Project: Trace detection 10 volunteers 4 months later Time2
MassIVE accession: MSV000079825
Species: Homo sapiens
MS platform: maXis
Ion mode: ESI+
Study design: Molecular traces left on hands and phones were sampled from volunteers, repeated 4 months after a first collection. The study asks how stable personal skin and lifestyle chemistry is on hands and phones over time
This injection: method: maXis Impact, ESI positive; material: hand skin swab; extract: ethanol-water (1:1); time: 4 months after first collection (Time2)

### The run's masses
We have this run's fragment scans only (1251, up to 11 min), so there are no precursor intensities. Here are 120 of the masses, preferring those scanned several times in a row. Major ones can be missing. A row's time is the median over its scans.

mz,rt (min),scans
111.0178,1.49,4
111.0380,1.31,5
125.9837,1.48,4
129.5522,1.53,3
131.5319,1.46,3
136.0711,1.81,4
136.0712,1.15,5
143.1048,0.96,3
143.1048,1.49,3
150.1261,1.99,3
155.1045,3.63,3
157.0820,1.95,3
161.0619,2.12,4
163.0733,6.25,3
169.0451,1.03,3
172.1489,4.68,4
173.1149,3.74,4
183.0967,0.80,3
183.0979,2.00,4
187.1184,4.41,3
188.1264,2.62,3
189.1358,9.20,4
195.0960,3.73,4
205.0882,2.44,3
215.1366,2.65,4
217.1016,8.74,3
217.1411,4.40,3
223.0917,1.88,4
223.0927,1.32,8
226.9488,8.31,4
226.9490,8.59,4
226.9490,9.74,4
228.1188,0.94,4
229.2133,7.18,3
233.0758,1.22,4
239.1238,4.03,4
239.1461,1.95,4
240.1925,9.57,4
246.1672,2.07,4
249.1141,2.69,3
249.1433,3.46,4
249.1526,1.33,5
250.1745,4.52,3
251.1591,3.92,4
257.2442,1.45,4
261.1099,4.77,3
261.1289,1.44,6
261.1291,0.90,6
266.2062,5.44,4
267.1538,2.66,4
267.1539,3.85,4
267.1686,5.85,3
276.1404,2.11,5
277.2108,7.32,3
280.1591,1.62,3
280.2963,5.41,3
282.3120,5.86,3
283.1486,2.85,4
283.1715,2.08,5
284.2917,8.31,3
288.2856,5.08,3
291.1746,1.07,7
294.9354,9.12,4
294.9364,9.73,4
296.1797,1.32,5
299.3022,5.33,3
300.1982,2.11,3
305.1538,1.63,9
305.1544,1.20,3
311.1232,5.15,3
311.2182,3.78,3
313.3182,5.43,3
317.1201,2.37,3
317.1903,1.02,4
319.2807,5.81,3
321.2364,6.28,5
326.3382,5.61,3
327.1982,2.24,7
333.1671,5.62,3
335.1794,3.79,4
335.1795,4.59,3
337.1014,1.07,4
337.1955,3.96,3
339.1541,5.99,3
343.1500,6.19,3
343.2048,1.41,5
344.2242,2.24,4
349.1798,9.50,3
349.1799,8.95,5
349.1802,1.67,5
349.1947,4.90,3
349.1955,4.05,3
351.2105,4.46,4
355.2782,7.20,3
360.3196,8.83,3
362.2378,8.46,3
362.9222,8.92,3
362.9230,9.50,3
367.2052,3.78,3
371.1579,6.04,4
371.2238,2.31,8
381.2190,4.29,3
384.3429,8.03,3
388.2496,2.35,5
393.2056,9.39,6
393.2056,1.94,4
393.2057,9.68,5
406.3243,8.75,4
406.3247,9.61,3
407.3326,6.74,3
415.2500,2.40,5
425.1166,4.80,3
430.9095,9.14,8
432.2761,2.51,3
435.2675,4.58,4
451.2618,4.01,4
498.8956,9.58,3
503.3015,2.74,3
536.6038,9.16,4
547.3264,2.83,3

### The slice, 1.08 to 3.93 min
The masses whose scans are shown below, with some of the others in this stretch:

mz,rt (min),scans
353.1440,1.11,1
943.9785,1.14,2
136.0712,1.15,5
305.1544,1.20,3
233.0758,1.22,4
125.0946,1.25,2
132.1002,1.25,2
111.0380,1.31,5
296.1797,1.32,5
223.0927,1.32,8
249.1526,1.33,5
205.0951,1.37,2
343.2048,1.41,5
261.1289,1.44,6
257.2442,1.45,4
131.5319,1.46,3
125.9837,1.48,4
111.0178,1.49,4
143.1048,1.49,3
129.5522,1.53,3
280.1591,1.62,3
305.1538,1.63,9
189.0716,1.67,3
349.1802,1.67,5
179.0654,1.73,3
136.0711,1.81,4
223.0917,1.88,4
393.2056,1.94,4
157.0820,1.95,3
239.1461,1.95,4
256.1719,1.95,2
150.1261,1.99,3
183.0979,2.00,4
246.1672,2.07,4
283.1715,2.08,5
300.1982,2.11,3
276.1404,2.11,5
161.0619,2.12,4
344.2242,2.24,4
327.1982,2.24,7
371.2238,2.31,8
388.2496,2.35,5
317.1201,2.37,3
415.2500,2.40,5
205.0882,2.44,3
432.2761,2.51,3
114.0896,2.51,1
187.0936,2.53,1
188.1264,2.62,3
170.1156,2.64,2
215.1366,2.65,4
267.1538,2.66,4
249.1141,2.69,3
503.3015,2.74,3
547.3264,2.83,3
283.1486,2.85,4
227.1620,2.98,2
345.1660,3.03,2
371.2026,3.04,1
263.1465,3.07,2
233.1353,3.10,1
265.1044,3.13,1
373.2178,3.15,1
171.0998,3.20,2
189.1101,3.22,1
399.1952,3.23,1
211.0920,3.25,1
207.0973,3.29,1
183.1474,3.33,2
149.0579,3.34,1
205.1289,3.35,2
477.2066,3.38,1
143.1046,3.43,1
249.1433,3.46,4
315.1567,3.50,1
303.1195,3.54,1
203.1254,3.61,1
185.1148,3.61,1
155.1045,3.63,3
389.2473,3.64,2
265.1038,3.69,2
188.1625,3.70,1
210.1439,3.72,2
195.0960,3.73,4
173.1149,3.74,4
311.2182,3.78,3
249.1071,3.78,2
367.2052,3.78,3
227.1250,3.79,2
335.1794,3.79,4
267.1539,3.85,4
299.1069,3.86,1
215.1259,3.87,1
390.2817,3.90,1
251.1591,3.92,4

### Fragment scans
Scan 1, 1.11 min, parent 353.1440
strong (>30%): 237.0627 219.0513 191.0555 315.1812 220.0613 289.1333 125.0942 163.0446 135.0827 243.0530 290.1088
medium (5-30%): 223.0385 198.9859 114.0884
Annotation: Tentative composition C20H21N2O4+. This scan alone may not settle the call. Confidence 0.53.
Annotated peaks:
m/z 289.1333 C19H17N2O+
m/z 237.0627 C14H9N2O2+
m/z 220.0613 C11H10NO4+
m/z 125.0942 C8H13O+

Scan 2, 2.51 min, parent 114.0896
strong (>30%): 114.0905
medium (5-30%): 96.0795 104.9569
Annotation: The ion is C6H12NO+. This scan alone may not settle the call. Confidence 0.96.
Possible structures for C6H11NO [M+H]+ (probability):
Caprolactam, OC1=NCCCCC1: 0.23
5-iminohexan-3-one, CCC(=O)CC(C)=N: 0.04
something else: 0.73
Annotated peaks:
m/z 114.0905 C6H12NO+ (precursor)
m/z 96.0795 C6H10N+

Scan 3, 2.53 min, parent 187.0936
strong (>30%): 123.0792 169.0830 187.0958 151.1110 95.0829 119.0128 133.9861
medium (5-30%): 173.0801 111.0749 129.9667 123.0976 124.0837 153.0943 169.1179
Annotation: Tentative composition C9H15O4+. This scan alone may not settle the call. Some main peaks are unassigned, so the spectrum may be mixed.

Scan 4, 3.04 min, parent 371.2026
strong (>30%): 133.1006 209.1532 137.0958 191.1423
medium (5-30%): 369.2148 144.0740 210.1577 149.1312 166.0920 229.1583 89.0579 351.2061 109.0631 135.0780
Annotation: Tentative composition C19H31O7+. This scan alone may not settle the call. Confidence 0.86.
Annotated peaks:
m/z 229.1583 C16H21O+
m/z 209.1532 C13H21O2+
m/z 191.1423 C13H19O+
m/z 149.1312 C11H17+
m/z 137.0958 C9H13O+
m/z 133.1006 C10H13+
m/z 109.0631 C7H9O+
m/z 89.0579 C4H9O2+

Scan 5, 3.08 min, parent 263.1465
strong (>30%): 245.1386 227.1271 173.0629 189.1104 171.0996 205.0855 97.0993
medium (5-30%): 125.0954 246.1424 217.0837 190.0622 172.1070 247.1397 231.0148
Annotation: Tentative composition C12H23O6+. Confidence 0.82.
Annotated peaks:
m/z 245.1386 C12H21O5+
m/z 227.1271 C12H19O4+
m/z 189.1104 C9H17O4+
m/z 171.0996 C9H15O3+
m/z 125.0954 C8H13O+
m/z 97.0993 C7H13+

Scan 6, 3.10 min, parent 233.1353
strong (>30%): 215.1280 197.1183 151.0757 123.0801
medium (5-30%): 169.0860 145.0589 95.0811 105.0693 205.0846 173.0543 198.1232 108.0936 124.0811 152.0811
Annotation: Tentative composition C11H21O5+. This scan alone may not settle the call. Some main peaks are unassigned, so the spectrum may be mixed.

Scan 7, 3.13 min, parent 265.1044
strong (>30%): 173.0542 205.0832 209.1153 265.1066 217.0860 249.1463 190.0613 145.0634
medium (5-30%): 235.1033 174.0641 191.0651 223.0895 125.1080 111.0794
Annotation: The ion is C14H17O5+. This scan alone may not settle the call.

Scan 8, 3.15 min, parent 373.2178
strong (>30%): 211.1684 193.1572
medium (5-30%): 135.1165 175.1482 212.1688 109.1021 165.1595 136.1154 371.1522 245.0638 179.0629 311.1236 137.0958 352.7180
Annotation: [M+H]+ of C19H32O7; a weak lead is CC1=C(CCC(C)OC2OC(CO)C(O)C(O)C2O)C(C)(C)CC(=O)C1 or something close to it. This scan alone may not settle the call. Confidence 0.56.
Possible structures for C19H32O7 [M+H]+ (probability):
CC1=C(CCC(C)OC2OC(CO)C(O)C(O)C2O)C(C)(C)CC(=O)C1: 0.45
something else: 0.55
Annotated peaks:
m/z 245.0638 C10H13O7+
m/z 211.1684 C13H23O2+
m/z 193.1572 C13H21O+
m/z 175.1482 C13H19+
m/z 137.0958 C9H13O+
m/z 135.1165 C10H15+
m/z 109.1021 C8H13+

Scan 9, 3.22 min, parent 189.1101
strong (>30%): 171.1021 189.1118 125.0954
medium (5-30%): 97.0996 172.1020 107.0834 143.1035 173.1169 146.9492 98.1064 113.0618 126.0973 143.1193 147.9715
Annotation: [M+H]+ of C9H16O4; best candidate, uncertain: Azelaic acid, O=C(O)CCCCCCCC(=O)O. This scan alone may not settle the call. Confidence 0.63.
Possible structures for C9H16O4 [M+H]+ (probability):
Azelaic acid, O=C(O)CCCCCCCC(=O)O: 0.63
something else: 0.37
Annotated peaks:
m/z 189.1118 C9H17O4+ (precursor)
m/z 171.1021 C9H15O3+
m/z 125.0954 C8H13O+
m/z 97.0996 C7H13+

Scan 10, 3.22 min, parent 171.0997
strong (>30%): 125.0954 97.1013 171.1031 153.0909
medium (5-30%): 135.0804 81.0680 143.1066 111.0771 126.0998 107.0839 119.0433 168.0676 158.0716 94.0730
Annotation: Appears at about the same time as scan 9, and together they fit one molecule, C9H16O4, as [M+H]+ there and [M+H-H2O]+ here. That would make the ion C9H15O3+.
Annotated peaks:
m/z 171.1031 C9H15O3+ (precursor)
m/z 153.0909 C9H13O2+
m/z 143.1066 C8H15O2+
m/z 135.0804 C9H11O+
m/z 125.0954 C8H13O+
m/z 107.0839 C8H11+
m/z 97.1013 C7H13+
m/z 81.0680 C6H9+

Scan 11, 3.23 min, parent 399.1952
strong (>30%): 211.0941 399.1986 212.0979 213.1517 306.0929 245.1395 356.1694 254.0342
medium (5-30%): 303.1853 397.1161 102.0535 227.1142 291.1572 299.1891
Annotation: Elutes with scan 9, and together they fit one molecule, C9H16O4, as [M+H]+ there and [2M+Na]+ here. So this ion is probably C18H32NaO8+.

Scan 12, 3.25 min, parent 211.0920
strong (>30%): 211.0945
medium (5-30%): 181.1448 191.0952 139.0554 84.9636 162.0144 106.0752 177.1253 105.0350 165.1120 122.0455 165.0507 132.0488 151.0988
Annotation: Comes out with scan 9, and the two masses fit one molecule, C9H16O4, as [M+H]+ there and [M+Na]+ here. So this ion is probably C9H16NaO4+.

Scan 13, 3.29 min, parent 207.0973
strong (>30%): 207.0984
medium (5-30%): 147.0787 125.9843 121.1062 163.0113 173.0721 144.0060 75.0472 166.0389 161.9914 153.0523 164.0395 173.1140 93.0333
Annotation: The ion is C10H16NaO3+. Another ion of the same compound would help confirm this.

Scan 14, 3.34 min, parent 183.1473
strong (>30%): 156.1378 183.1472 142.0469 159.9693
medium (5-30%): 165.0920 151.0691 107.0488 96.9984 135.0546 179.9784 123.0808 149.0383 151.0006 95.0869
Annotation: Tentative composition C10H19N2O+. This scan alone may not settle the call. Some main peaks are unassigned, so the spectrum may be mixed.

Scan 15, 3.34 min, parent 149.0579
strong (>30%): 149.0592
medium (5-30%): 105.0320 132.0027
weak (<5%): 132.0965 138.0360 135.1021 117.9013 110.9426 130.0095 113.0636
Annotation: Tentative composition C9H9O2+. May be an in-source fragment.

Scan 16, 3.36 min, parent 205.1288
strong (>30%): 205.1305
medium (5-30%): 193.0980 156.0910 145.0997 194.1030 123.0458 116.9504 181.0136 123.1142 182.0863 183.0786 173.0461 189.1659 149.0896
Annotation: Tentative composition C10H18N2NaO+. Another ion of the same compound would help confirm this. Some main peaks are unassigned, so the spectrum may be mixed.

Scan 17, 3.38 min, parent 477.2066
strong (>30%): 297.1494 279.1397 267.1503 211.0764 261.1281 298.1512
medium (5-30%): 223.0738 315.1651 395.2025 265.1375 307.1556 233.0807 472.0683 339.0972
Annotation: Likely formula C25H32O9 ([M+H]+, ion C25H33O9+). This scan alone may not settle the call. Confidence 0.81.
Annotated peaks:
m/z 395.2025 C21H31O7+
m/z 307.1556 C17H23O5+
m/z 297.1494 C19H21O3+
m/z 279.1397 C19H19O2+
m/z 261.1281 C19H17O+
m/z 233.0807 C13H13O4+
m/z 223.0738 C15H11O2+
m/z 211.0764 C14H11O2+

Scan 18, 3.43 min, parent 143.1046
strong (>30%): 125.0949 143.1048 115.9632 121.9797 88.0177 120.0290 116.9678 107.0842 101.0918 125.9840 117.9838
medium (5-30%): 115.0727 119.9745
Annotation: Tentative composition C8H15O2+. This scan alone may not settle the call. Some main peaks are unassigned, so the spectrum may be mixed.

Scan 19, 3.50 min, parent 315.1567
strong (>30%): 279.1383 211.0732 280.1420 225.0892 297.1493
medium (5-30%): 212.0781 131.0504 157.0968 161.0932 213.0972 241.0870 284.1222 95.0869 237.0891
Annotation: Tentative composition C19H23O4+. This scan alone may not settle the call.

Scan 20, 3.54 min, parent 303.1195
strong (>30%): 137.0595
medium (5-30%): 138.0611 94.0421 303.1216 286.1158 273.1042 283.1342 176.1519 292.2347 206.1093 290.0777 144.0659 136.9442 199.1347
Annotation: Tentative composition C17H19O5+. This scan alone may not settle the call. Confidence 0.73.
Annotated peaks:
m/z 303.1216 C17H19O5+ (precursor)
m/z 137.0595 C8H9O2+

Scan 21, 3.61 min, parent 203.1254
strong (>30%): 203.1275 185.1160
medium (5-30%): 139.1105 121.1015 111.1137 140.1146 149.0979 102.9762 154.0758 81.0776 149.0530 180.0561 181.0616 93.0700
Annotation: Tentative composition C10H19O4+. Confidence 0.66.
Possible structures for C10H18O4 [M+H]+ (probability):
Sebacic acid, O=C(O)CCCCCCCCC(=O)O: 0.10
something else: 0.90
Annotated peaks:
m/z 203.1275 C10H19O4+ (precursor)
m/z 185.1160 C10H17O3+
m/z 139.1105 C9H15O+
m/z 121.1015 C9H13+
m/z 93.0700 C7H9+

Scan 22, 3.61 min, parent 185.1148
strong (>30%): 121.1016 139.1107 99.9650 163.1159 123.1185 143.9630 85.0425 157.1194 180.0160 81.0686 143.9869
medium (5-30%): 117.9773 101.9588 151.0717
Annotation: Tentative composition C10H17O3+. This scan alone may not settle the call. Some main peaks are unassigned, so the spectrum may be mixed.

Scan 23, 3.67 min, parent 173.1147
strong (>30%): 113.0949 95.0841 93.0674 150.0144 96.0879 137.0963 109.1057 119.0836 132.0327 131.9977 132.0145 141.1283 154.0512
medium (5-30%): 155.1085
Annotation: Tentative composition C9H17O3+. This scan alone may not settle the call. Some main peaks are unassigned, so the spectrum may be mixed.

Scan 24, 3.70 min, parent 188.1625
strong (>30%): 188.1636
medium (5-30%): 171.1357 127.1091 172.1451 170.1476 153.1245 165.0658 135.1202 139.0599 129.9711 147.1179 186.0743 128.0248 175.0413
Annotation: Tentative composition C10H22NO2+. This scan alone may not settle the call.

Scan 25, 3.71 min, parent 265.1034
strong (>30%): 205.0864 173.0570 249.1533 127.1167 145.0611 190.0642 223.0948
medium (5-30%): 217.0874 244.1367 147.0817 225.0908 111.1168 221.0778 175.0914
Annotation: The ion is C14H17O5+. This scan alone may not settle the call. Some main peaks are unassigned, so the spectrum may be mixed.

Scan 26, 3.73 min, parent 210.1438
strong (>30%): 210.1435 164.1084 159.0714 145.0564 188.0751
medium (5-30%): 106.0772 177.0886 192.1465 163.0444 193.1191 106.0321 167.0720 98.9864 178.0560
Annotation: Tentative composition C10H21NNaO2+. Another ion of the same compound would help confirm this. Some main peaks are unassigned, so the spectrum may be mixed.

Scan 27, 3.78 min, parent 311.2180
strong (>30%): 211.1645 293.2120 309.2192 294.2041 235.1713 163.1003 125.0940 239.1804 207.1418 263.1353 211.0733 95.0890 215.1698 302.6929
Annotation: Tentative composition C18H31O4+. This scan alone may not settle the call. Some main peaks are unassigned, so the spectrum may be mixed.

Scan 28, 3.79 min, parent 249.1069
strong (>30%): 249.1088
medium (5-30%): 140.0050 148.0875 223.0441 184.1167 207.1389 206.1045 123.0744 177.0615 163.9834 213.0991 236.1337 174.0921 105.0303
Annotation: Tentative composition C12H18NaO4+. Another ion of the same compound would help confirm this.

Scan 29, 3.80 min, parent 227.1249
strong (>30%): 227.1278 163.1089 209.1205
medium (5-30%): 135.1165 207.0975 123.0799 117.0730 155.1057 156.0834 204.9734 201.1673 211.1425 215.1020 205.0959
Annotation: Tentative composition C12H19O4+. This scan alone may not settle the call. Some main peaks are unassigned, so the spectrum may be mixed.

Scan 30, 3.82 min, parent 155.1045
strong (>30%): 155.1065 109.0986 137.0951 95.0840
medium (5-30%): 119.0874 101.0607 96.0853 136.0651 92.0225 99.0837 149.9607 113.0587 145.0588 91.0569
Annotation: Tentative composition C9H15O2+. This scan alone may not settle the call.

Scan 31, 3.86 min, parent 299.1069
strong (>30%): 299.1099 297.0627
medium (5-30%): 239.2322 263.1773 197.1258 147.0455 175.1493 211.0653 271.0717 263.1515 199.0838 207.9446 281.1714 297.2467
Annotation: Tentative composition C12H20NaO7+. Another ion of the same compound would help confirm this. Some main peaks are unassigned, so the spectrum may be mixed.

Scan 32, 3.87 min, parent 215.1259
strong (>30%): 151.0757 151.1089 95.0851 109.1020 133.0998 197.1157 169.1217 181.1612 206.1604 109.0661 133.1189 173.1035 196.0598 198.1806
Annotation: Tentative composition C11H19O4+. This scan alone may not settle the call. Some main peaks are unassigned, so the spectrum may be mixed.

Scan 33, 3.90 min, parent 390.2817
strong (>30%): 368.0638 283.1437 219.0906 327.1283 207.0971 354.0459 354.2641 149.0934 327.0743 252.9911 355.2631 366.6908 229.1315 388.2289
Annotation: Tentative composition C20H40NO6+. This scan alone may not settle the call. Some main peaks are unassigned, so the spectrum may be mixed.

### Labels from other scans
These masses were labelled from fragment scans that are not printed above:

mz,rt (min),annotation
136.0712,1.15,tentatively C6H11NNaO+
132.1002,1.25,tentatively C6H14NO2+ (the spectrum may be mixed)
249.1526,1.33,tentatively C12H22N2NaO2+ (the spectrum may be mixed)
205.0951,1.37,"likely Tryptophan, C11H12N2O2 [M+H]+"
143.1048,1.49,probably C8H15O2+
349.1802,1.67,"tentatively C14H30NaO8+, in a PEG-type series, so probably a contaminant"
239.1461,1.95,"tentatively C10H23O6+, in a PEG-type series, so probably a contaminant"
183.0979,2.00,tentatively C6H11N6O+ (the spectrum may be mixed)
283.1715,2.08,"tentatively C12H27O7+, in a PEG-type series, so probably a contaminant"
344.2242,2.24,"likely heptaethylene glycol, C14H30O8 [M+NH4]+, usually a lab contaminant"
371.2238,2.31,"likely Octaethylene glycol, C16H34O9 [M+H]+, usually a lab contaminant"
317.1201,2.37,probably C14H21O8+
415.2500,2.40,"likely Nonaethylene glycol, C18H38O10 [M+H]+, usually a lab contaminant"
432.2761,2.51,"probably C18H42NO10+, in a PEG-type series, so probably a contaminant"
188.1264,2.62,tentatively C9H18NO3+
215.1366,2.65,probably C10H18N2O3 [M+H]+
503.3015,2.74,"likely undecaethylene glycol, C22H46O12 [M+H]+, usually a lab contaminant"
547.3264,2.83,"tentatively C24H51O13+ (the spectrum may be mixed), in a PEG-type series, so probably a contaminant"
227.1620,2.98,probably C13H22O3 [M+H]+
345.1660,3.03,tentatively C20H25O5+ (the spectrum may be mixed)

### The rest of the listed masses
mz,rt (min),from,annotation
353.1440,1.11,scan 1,tentatively C20H21N2O4+
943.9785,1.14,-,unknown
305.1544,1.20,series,"likely a PEG-type polymer or detergent, in a series 44.026 Da apart in neutral mass"
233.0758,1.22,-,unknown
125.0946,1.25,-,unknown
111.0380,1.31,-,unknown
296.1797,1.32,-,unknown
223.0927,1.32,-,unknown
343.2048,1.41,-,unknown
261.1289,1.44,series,"likely a PEG-type polymer or detergent, in a series 44.026 Da apart in neutral mass"
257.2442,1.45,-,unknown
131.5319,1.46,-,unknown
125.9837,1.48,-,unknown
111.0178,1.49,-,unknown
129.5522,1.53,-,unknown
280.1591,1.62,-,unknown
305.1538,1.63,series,"likely a PEG-type polymer or detergent, in a series 44.026 Da apart in neutral mass"
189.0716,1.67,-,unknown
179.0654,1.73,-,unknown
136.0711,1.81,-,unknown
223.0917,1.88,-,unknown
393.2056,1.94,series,"likely a PEG-type polymer or detergent, in a series 44.026 Da apart in neutral mass"
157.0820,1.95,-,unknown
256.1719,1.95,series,"likely a PEG-type polymer or detergent, in a series 44.026 Da apart in neutral mass"
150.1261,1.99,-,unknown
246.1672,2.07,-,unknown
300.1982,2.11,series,"likely a PEG-type polymer or detergent, in a series 44.026 Da apart in neutral mass"
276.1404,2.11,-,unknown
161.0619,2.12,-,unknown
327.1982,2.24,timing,"probably [M+H]+ of the molecule that gives 344.2242 (likely heptaethylene glycol), usually a lab contaminant"
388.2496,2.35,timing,"probably [M+NH4]+ of the molecule that gives 371.2238 (likely Octaethylene glycol), usually a lab contaminant"
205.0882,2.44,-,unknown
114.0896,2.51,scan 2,probably C6H12NO+
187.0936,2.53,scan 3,tentatively C9H15O4+ (the spectrum may be mixed)
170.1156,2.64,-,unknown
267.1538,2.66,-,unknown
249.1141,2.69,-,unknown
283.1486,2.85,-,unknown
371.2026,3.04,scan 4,tentatively C19H31O7+
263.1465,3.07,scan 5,tentatively C12H23O6+
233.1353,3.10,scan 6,tentatively C11H21O5+ (the spectrum may be mixed)
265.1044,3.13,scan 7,probably C14H17O5+
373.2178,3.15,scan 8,"tentatively CC1=C(CCC(C)OC2OC(CO)C(O)C(O)C2O)C(C)(C)CC(=O)C1 or an isomer, C19H32O7 [M+H]+"
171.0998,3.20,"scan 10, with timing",probably [M+H-H2O]+ of the molecule that gives 189.1101 (tentatively Azelaic acid)
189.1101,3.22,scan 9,"tentatively Azelaic acid, C9H16O4 [M+H]+"
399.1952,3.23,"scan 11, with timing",probably [2M+Na]+ of the molecule that gives 189.1101 (tentatively Azelaic acid)
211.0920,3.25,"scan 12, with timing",probably [M+Na]+ of the molecule that gives 189.1101 (tentatively Azelaic acid)
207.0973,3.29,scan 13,probably C10H16NaO3+
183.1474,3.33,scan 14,tentatively C10H19N2O+ (the spectrum may be mixed)
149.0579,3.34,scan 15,tentatively C9H9O2+
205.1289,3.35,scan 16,tentatively C10H18N2NaO+ (the spectrum may be mixed)
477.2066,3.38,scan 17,probably C25H32O9 [M+H]+
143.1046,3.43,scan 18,tentatively C8H15O2+ (the spectrum may be mixed)
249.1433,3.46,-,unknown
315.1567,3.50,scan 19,tentatively C19H23O4+
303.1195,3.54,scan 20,tentatively C17H19O5+
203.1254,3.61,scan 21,tentatively C10H19O4+
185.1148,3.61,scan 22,tentatively C10H17O3+ (the spectrum may be mixed)
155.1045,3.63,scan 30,tentatively C9H15O2+
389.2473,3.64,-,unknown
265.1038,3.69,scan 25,probably C14H17O5+ (the spectrum may be mixed)
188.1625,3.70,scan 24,tentatively C10H22NO2+
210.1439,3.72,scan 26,tentatively C10H21NNaO2+ (the spectrum may be mixed)
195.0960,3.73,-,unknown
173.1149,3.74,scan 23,tentatively C9H17O3+ (the spectrum may be mixed)
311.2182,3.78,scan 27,tentatively C18H31O4+ (the spectrum may be mixed)
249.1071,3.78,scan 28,tentatively C12H18NaO4+
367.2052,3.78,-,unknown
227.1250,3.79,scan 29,tentatively C12H19O4+ (the spectrum may be mixed)
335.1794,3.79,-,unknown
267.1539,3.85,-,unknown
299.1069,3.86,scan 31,tentatively C12H20NaO7+ (the spectrum may be mixed)
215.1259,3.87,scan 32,tentatively C11H19O4+ (the spectrum may be mixed)
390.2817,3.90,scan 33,tentatively C20H40NO6+ (the spectrum may be mixed)
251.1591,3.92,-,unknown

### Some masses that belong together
- At 2.24 min, 2 masses probably come from one molecule, likely heptaethylene glycol (C14H30O8), usually a lab contaminant: 344.2242 [M+NH4]+ and 327.1982 [M+H]+.
- At 2.31 min, 2 masses probably come from one molecule, likely Octaethylene glycol (C16H34O9), usually a lab contaminant: 371.2238 [M+H]+ and 388.2496 [M+NH4]+.
- At 3.22 min, 4 masses probably come from one molecule, tentatively Azelaic acid (C9H16O4): 189.1101 [M+H]+, 211.0920 [M+Na]+, 171.0998 [M+H-H2O]+ and 399.1952 [2M+Na]+.